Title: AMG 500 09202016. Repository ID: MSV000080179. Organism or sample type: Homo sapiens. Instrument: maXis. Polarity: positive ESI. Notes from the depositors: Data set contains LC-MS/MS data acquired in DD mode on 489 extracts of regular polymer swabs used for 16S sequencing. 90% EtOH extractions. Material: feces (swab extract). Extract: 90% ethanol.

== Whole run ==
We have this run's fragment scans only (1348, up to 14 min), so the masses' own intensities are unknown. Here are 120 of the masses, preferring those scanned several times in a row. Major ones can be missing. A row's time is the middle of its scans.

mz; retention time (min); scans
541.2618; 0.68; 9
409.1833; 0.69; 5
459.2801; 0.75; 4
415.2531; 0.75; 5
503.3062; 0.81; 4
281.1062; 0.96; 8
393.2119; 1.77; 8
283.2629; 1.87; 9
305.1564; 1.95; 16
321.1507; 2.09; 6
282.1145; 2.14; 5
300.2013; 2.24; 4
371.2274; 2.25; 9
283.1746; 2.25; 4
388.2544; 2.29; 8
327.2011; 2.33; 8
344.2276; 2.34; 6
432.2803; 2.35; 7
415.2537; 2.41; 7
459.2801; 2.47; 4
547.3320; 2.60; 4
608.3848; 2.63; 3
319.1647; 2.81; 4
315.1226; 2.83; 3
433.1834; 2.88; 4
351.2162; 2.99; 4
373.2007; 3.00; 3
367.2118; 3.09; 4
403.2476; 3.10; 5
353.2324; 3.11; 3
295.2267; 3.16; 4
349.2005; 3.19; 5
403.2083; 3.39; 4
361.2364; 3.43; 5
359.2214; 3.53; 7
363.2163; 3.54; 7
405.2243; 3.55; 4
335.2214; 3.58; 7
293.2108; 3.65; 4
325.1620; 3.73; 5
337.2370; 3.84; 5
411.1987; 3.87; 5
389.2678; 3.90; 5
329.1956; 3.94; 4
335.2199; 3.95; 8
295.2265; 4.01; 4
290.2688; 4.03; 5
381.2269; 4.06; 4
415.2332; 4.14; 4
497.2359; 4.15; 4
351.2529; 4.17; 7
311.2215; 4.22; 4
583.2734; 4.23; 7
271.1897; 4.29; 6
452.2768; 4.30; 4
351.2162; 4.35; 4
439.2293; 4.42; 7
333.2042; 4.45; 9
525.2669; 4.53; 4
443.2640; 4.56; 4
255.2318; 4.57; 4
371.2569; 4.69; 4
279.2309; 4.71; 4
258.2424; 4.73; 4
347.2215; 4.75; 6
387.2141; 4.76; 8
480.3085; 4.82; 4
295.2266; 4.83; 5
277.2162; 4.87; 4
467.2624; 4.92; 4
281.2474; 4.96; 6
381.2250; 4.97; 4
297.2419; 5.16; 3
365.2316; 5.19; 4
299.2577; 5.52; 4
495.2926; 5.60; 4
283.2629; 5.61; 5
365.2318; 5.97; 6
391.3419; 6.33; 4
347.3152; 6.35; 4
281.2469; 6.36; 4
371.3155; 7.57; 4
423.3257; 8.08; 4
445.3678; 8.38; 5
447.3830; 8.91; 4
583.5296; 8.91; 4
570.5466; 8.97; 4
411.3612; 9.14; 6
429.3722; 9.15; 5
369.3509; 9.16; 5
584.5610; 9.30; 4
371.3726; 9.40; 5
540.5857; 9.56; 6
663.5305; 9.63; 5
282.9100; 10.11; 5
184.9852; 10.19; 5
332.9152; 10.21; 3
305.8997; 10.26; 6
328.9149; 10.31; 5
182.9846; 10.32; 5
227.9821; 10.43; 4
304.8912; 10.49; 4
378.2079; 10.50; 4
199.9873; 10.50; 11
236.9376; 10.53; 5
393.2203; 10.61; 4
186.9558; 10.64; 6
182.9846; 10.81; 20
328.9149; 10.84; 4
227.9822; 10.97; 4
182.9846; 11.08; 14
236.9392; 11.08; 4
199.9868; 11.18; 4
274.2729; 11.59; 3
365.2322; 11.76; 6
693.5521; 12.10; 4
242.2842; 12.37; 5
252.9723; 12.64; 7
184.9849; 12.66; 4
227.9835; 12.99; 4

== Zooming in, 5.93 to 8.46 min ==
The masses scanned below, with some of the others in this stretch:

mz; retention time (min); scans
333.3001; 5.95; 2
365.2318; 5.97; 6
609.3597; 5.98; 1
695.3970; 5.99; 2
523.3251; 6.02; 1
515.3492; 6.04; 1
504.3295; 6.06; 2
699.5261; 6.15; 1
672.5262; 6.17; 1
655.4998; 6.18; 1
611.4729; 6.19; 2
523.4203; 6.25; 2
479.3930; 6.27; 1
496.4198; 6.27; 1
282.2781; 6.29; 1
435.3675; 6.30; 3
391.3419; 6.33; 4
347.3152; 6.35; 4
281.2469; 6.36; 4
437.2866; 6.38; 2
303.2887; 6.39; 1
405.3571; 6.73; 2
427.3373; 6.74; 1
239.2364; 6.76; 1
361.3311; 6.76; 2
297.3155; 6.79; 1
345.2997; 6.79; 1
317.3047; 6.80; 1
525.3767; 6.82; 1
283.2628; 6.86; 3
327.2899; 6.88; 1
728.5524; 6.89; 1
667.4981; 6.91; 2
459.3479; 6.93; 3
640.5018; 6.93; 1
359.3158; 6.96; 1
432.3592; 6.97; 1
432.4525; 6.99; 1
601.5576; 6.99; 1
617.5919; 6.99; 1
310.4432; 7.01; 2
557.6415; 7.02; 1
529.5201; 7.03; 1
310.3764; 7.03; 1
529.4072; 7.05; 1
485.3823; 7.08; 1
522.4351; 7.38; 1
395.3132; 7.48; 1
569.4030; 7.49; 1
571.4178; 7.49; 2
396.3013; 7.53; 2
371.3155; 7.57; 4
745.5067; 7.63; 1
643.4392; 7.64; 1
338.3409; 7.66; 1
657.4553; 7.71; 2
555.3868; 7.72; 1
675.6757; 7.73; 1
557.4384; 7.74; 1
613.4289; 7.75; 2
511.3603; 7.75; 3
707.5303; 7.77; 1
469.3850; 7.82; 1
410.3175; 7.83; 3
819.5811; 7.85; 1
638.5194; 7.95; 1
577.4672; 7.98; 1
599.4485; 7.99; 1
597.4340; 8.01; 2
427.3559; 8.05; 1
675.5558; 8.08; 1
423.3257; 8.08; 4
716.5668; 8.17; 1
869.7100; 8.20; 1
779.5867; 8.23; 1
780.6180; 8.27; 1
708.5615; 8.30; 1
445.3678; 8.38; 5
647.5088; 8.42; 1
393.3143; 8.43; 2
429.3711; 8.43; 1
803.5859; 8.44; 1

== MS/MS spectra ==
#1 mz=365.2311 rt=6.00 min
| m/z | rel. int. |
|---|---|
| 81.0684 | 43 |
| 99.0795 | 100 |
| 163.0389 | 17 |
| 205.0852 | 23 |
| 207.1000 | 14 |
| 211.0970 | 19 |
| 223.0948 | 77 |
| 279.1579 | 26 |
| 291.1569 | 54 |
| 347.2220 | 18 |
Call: Likely formula C21H32O5 ([M+H]+, ion C21H33O5+).
Possible structures for C21H32O5 [M+H]+ (probability): CC(C)=CCC(O)C1(O)C(O)=C(C(=O)CC(C)C)C(=O)C1CC=C(C)C (7%) | CC(C)=CCC1=C(O)C(O)(CCC(C)C)C(=O)C(C(=O)CC(C)C)=C1O (7%) | something else (86%)

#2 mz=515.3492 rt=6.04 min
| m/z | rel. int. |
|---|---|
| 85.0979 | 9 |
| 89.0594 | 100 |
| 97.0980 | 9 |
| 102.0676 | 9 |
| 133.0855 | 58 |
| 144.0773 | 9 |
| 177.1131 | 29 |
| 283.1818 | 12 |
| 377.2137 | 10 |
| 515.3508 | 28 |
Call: Low-mass fragments fit 133.0855 C6H13O3+, 89.0594 C4H9O2+. Often a marker: 133.0855 (polyethylene glycol unit), 89.0594 (polyethylene glycol unit); isomers are possible.

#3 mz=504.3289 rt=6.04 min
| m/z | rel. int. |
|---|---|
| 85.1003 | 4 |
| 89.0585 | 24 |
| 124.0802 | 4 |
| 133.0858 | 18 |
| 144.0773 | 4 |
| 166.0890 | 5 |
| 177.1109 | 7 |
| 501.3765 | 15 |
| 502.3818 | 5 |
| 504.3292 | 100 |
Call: Low-mass fragments fit 133.0858 C6H13O3+, 89.0585 C4H9O2+, 85.1003 C6H13+. Often a marker: 133.0858 (polyethylene glycol unit), 89.0585 (polyethylene glycol unit); isomers are possible.

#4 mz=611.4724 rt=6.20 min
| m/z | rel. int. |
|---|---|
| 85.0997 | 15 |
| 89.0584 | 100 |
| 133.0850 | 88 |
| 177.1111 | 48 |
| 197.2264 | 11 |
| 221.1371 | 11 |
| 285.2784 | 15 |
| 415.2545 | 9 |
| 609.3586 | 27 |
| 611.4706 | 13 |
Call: [M+H]+ of C32H66O10; a weak lead is CCCCCCCCCCCCCCOCCOCCOCCOCCOCCOCCOCCOCCOCCO or something close to it.
Possible structures for C32H66O10 [M+H]+ (probability): CCCCCCCCCCCCCCOCCOCCOCCOCCOCCOCCOCCOCCOCCO (40%) | something else (60%)

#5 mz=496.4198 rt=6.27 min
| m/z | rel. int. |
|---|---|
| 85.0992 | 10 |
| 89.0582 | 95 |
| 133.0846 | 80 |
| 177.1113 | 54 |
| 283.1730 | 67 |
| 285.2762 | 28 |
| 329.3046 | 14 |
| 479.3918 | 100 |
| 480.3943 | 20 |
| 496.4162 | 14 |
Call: Mass differences fit NH3 to 479.3918. [M+NH4]+ of C26H54O7; a weak lead is 3,6,9,12,15,18-Hexaoxadotriacontan-1-ol, CCCCCCCCCCCCCCOCCOCCOCCOCCOCCOCCO or something close to it. Class: Organooxygen compounds.

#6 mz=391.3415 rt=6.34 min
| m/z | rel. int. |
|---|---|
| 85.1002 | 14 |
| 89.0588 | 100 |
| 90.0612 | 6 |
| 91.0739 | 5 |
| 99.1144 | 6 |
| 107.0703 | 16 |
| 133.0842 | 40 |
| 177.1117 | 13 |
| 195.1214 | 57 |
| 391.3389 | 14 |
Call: [M+H]+ of C22H46O5; a weak lead is 2-[2-[2-(2-tetradecoxyethoxy)ethoxy]ethoxy]ethanol, CCCCCCCCCCCCCCOCCOCCOCCOCCO or something close to it.

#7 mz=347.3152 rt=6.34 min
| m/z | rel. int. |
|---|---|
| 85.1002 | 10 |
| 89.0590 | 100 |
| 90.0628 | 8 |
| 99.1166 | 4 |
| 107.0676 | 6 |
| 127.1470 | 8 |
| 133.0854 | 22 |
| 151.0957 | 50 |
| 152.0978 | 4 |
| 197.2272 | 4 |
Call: [M+H]+ of C20H42O4; probably 2-[2-(2-tetradecoxyethoxy)ethoxy]ethanol, CCCCCCCCCCCCCCOCCOCCOCCO or a near isomer.

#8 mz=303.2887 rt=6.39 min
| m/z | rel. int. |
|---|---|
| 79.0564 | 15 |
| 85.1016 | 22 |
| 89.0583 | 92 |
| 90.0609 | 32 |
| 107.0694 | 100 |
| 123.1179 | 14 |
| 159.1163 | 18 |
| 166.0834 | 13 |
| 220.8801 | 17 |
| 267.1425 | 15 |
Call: Likely formula C18H38O3 ([M+H]+, ion C18H39O3+).
Possible structures for C18H38O3 [M+H]+ (probability): 2-(2-tetradecoxyethoxy)ethanol, CCCCCCCCCCCCCCOCCOCCO (38%) | 2-methoxy-3-tetradecoxypropan-1-ol, CCCCCCCCCCCCCCOCC(CO)OC (10%) | 1-methoxy-3-tetradecoxypropan-2-ol, CCCCCCCCCCCCCCOCC(O)COC (6%) | something else (46%)

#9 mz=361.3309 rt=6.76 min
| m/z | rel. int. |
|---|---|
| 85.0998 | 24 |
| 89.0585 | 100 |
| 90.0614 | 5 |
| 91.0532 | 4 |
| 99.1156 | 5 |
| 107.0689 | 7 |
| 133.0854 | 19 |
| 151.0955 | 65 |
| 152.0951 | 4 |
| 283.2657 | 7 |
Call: [M+H]+ of C21H44O4; a weak lead is 2-[2-(2-pentadecoxyethoxy)ethoxy]ethanol, CCCCCCCCCCCCCCCOCCOCCOCCO or something close to it.

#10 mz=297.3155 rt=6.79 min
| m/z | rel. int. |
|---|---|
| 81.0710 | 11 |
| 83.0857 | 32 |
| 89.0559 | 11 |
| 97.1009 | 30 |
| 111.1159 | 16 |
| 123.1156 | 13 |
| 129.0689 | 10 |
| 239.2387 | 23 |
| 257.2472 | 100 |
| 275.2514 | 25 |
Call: Best ion formula, uncertain: C20H41O+. Much of the strong signal is not assigned to this ion.

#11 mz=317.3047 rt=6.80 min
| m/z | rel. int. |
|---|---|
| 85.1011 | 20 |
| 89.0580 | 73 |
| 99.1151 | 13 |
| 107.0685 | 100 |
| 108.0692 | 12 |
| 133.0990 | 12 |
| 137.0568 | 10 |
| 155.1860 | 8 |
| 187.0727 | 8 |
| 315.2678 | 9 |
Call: Best ion formula, uncertain: C19H41O3+. This scan alone may not settle the call. Much of the strong signal is not assigned to this ion.

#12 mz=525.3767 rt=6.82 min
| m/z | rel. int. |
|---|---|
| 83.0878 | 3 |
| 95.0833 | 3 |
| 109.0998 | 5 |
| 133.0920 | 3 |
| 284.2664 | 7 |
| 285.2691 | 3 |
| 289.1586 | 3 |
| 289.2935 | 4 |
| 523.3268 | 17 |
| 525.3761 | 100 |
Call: Best ion formula, uncertain: C30H53O7+.

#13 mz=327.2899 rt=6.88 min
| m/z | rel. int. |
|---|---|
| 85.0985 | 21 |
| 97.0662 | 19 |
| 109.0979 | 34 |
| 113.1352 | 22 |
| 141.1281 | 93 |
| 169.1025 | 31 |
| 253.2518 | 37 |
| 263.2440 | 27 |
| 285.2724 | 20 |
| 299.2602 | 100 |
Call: Best ion formula, uncertain: C20H39O3+. This scan alone may not settle the call.

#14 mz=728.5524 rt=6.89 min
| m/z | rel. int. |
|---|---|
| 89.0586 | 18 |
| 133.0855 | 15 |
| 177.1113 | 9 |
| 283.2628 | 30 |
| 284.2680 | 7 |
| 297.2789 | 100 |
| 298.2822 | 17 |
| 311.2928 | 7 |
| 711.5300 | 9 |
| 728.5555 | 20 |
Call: Best ion formula, uncertain: C37H78NO12+. This scan alone may not settle the call.

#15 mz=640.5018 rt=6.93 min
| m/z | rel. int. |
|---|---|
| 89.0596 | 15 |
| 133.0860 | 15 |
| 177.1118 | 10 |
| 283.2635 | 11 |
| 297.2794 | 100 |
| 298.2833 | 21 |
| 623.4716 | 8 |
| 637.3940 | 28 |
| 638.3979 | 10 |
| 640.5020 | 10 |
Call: Likely formula C33H66O10 ([M+NH4]+, ion C33H70NO10+).

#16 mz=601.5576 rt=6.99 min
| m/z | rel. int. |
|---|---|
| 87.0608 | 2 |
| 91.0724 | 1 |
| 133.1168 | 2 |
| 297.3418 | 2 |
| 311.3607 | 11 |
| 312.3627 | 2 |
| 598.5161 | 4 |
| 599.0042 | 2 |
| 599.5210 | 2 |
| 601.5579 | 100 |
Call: Unknown.

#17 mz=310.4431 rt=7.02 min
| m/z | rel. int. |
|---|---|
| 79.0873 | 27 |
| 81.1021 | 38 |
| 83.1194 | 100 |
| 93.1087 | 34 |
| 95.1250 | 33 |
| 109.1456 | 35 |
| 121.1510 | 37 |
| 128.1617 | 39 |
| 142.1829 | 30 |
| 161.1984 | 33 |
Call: Not annotated.

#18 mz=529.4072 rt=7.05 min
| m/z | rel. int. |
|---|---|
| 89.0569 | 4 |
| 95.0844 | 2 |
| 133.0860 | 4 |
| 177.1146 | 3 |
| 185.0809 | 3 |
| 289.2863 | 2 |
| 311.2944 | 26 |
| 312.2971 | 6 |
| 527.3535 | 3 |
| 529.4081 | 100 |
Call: Low-mass fragments fit 133.0860 C6H13O3+, 95.0844 C7H11+.

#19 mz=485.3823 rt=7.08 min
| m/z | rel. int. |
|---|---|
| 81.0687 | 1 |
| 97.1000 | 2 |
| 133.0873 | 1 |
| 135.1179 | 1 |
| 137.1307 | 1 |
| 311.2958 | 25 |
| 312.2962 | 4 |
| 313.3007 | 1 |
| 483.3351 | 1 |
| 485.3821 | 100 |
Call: Best ion formula, uncertain: C28H53O6+. This ion alone may not settle the call.

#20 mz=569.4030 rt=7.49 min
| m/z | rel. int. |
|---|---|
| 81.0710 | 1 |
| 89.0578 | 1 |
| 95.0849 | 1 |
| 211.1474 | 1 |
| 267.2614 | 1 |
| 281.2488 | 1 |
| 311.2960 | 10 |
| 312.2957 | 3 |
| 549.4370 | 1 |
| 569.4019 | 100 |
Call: Ion formula C30H58NaO8+; adduct and structure open. This ion alone may not settle the call.

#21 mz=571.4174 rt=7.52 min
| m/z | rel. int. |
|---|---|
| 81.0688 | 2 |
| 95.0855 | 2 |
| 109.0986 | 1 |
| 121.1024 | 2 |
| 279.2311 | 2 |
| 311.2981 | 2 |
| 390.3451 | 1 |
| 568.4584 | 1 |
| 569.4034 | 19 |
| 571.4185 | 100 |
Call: Low-mass fragments fit 95.0855 C7H11+, 81.0688 C6H9+.

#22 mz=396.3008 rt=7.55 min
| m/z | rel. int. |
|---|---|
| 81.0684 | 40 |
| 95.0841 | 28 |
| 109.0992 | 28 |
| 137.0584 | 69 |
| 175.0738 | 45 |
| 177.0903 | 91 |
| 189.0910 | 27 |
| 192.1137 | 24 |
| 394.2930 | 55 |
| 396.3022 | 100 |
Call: Low-mass fragments fit 95.0841 C7H11+.

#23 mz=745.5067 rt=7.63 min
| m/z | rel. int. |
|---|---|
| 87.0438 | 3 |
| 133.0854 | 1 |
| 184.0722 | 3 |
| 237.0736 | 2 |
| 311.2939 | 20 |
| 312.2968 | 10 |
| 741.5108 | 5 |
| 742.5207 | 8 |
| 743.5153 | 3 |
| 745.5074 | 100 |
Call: [M+Na]+ of C38H74O12; probably CCCCCCCCCCCCCCCCCC(=O)OCCOCCOCCOCCOCCOCCOCCOCCOCCOC(C)=O or a near isomer.

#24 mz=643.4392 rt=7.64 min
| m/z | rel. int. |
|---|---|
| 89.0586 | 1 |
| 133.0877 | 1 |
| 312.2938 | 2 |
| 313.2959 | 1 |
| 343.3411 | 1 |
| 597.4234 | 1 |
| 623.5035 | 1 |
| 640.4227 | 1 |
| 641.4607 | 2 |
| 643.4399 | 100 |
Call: Best ion formula, uncertain: C33H64NaO10+. This ion alone may not settle the call.

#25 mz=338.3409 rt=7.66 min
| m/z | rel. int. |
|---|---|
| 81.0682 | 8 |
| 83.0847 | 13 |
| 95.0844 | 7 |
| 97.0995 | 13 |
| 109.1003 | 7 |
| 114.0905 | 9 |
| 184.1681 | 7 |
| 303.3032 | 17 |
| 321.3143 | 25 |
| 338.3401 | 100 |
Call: Lipid FA 22:1 amide (C22H43NO, [M+H]+), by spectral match.

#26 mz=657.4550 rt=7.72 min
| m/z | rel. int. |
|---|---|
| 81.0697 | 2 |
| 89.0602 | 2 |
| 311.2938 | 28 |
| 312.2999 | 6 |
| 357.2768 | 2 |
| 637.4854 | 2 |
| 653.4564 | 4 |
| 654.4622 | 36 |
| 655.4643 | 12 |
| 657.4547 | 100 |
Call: Likely formula C34H66O10 ([M+Na]+, ion C34H66NaO10+).

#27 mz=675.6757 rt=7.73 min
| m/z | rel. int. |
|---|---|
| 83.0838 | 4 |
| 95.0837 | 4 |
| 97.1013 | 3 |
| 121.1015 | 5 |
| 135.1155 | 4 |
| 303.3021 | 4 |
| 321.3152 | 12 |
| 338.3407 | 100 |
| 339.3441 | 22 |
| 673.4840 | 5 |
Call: Appears at about the same time as scan 25, and the two masses fit one molecule, C22H43NO, as [M+H]+ there and [2M+H]+ here. So this ion is probably C44H87N2O2+.

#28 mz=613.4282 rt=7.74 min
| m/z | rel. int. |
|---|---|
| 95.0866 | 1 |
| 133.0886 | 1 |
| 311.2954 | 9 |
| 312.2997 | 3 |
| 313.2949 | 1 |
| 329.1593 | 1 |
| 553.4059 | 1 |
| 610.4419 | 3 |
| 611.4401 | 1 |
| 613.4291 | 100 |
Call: Mass differences fit C2H4O2 to 553.4059. Best ion formula, uncertain: C32H62NaO9+.

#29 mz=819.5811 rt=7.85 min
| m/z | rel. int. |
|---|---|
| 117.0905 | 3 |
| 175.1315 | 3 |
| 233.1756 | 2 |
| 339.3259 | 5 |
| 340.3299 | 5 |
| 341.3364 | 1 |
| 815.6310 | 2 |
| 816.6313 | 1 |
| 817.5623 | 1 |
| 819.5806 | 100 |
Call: No annotation.

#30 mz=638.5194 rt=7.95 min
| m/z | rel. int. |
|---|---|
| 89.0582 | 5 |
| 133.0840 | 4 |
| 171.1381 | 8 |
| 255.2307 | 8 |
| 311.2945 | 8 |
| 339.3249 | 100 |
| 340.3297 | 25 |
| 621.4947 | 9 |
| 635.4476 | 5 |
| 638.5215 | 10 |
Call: Likely formula C34H68O9 ([M+NH4]+, ion C34H72NO9+).
Possible structures for C34H68O9 [M+NH4]+ (probability): CCCCCCCCCCCCCCCCCCCC(=O)OCCOCCOCCOCCOCCOCCOCCO (in silico) (19%) | something else (81%)

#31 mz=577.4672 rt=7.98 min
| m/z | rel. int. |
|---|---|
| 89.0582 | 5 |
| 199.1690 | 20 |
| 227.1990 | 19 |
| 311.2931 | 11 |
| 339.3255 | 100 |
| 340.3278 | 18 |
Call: Likely formula C32H64O8 ([M+H]+, ion C32H65O8+).
Possible structures for C32H64O8 [M+H]+ (probability): CCCCCCCCCCCCCCCCCCCC(=O)OCCOCCOCCOCCOCCOCCO (in silico) (21%) | something else (79%)

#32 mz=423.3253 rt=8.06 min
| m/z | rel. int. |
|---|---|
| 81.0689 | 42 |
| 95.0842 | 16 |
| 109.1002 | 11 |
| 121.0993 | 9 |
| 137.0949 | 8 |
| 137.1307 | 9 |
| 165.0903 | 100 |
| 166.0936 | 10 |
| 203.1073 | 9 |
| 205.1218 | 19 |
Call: Ion formula C29H43O2+; adduct and structure open.

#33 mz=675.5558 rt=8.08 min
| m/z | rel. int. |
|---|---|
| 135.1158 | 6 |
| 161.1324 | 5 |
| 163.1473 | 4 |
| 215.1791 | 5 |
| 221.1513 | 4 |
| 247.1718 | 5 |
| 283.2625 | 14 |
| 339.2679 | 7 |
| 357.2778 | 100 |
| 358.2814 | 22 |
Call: Ion formula C42H75O6+; adduct and structure open.

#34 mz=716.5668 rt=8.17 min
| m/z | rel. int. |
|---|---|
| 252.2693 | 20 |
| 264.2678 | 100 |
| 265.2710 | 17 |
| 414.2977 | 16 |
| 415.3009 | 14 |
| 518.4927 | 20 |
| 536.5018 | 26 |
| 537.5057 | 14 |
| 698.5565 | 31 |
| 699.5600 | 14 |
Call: Level 3: C40H77NO9 | [M+H]+ | HexCer 34:1;O3 or isomer.

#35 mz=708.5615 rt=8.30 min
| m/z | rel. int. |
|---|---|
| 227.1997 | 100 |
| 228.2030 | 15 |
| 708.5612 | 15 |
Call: Likely formula C38H74O10 ([M+NH4]+, ion C38H78NO10+).

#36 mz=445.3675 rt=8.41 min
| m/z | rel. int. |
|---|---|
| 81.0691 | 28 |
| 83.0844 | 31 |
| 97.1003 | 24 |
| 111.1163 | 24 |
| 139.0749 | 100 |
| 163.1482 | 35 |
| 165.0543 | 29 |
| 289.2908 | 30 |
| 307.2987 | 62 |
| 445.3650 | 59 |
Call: Likely formula C29H48O3 ([M+H]+, ion C29H49O3+).

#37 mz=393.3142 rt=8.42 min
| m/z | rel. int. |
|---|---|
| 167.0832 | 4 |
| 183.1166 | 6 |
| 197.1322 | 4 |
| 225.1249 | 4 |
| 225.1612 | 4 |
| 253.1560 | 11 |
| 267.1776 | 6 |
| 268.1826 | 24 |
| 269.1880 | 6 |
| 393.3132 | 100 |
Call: Best ion formula, uncertain: C28H41O+.

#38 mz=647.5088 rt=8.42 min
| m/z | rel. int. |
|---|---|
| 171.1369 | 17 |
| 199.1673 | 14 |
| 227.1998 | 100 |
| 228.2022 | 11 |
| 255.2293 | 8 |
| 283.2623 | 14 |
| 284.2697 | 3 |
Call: Best ion formula, uncertain: C36H71O9+. This ion alone may not settle the call.

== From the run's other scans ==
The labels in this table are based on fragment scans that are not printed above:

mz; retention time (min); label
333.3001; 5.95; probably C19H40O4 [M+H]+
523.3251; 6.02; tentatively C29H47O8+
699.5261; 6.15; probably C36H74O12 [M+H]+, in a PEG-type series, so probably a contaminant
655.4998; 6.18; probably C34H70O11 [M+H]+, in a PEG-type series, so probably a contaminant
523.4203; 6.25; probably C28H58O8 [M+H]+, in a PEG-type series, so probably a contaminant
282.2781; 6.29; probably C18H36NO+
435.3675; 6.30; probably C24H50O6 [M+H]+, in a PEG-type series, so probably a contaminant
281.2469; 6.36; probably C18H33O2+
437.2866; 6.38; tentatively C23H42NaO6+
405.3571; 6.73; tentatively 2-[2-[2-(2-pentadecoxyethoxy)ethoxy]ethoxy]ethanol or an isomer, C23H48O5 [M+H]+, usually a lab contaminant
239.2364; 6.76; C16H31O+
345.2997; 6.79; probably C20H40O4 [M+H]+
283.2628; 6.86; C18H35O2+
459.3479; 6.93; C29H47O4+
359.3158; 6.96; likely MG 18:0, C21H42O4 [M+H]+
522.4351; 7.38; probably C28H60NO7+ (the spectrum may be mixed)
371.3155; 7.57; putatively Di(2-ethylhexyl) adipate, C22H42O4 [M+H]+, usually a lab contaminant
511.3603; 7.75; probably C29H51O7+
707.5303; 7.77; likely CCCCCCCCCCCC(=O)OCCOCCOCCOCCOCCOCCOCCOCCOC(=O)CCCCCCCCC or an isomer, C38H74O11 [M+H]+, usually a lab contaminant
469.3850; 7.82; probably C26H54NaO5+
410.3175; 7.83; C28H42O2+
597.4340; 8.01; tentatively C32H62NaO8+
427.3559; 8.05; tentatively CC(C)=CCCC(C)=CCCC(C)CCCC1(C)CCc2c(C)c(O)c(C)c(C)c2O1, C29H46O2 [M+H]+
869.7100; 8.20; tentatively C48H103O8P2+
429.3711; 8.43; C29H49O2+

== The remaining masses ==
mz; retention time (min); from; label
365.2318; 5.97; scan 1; probably C21H32O5 [M+H]+
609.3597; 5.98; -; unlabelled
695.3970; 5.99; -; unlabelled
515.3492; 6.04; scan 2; unlabelled
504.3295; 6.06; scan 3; unlabelled
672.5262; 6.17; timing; probably [M+NH4]+ of the molecule that gives 655.4998 (C34H70O11), in a PEG-type series, so probably a contaminant
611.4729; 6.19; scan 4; tentatively CCCCCCCCCCCCCCOCCOCCOCCOCCOCCOCCOCCOCCOCCO or an isomer, C32H66O10 [M+H]+, usually a lab contaminant
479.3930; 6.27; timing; probably [M+H]+ of the molecule that gives 496.4198 (tentatively 3,6,9,12,15,18-Hexaoxadotriacontan-1-ol or an isomer), usually a lab contaminant
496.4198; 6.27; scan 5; tentatively 3,6,9,12,15,18-Hexaoxadotriacontan-1-ol or an isomer, C26H54O7 [M+NH4]+, usually a lab contaminant
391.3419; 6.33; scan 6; tentatively 2-[2-[2-(2-tetradecoxyethoxy)ethoxy]ethoxy]ethanol or an isomer, C22H46O5 [M+H]+, usually a lab contaminant
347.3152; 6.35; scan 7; likely 2-[2-(2-tetradecoxyethoxy)ethoxy]ethanol or an isomer, C20H42O4 [M+H]+, usually a lab contaminant
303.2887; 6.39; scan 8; probably C18H38O3 [M+H]+, in a PEG-type series, so probably a contaminant
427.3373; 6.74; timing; probably [M+Na]+ of the molecule that gives 405.3571 (C23H48O5), usually a lab contaminant
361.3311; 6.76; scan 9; tentatively 2-[2-(2-pentadecoxyethoxy)ethoxy]ethanol or an isomer, C21H44O4 [M+H]+, usually a lab contaminant
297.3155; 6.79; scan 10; tentatively C20H41O+ (the spectrum may be mixed)
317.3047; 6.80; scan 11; tentatively C19H41O3+ (the spectrum may be mixed)
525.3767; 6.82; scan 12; tentatively C30H53O7+
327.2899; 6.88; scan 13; tentatively C20H39O3+
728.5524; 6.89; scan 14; tentatively C37H78NO12+
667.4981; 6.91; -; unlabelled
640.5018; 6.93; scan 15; probably C33H66O10 [M+NH4]+
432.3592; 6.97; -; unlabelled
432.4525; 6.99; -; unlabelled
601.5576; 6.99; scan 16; unlabelled
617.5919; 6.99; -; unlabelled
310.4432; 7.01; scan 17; unlabelled
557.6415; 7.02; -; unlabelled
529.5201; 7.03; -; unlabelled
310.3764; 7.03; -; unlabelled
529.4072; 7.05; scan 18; unlabelled
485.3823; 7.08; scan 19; tentatively C28H53O6+
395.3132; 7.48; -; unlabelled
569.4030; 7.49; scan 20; probably C30H58NaO8+
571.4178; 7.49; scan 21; unlabelled
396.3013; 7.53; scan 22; unlabelled
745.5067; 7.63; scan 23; likely CCCCCCCCCCCCCCCCCC(=O)OCCOCCOCCOCCOCCOCCOCCOCCOCCOC(C)=O or an isomer, C38H74O12 [M+Na]+, usually a lab contaminant
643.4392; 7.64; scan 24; tentatively C33H64NaO10+
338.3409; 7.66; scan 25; putatively FA 22:1 amide, C22H43NO [M+H]+, usually a lab contaminant
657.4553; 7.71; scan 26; probably C34H66O10 [M+Na]+
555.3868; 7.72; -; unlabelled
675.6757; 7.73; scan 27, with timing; probably [2M+H]+ of the molecule that gives 338.3409 (putatively FA 22:1 amide), usually a lab contaminant
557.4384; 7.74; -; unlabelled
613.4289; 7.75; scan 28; tentatively C32H62NaO9+
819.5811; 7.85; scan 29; unlabelled
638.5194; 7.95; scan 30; probably C34H68O9 [M+NH4]+
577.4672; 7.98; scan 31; probably C32H64O8 [M+H]+
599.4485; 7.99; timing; probably [M+Na]+ of the molecule that gives 577.4672 (C32H64O8)
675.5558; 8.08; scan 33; C42H75O6+
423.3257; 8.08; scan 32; C29H43O2+
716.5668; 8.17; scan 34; tentatively HexCer 34:1;O3 or an isomer, C40H77NO9 [M+H]+
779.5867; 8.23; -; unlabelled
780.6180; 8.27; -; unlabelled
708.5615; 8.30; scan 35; probably C38H74O10 [M+NH4]+
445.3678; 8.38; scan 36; probably C29H48O3 [M+H]+
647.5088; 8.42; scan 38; tentatively C36H71O9+
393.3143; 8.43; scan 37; tentatively C28H41O+
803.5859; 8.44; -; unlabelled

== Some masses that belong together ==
- At 6.18 min, 2 masses probably come from one molecule, C34H70O11, in a PEG-type series, so probably a contaminant: 655.4998 [M+H]+ and 672.5262 [M+NH4]+.
- At 6.27 min, 2 masses probably come from one molecule, tentatively 3,6,9,12,15,18-Hexaoxadotriacontan-1-ol or an isomer (C26H54O7), usually a lab contaminant: 496.4198 [M+NH4]+ and 479.3930 [M+H]+.
- At 6.73 min, 2 masses probably come from one molecule, tentatively 2-[2-[2-(2-pentadecoxyethoxy)ethoxy]ethoxy]ethanol or an isomer (C23H48O5), usually a lab contaminant: 405.3571 [M+H]+ and 427.3373 [M+Na]+.
- At 7.66 min, 2 masses probably come from one molecule, putatively FA 22:1 amide (C22H43NO), usually a lab contaminant: 338.3409 [M+H]+ and 675.6757 [2M+H]+.
- At 7.98 min, 2 masses probably come from one molecule, C32H64O8: 577.4672 [M+H]+ and 599.4485 [M+Na]+.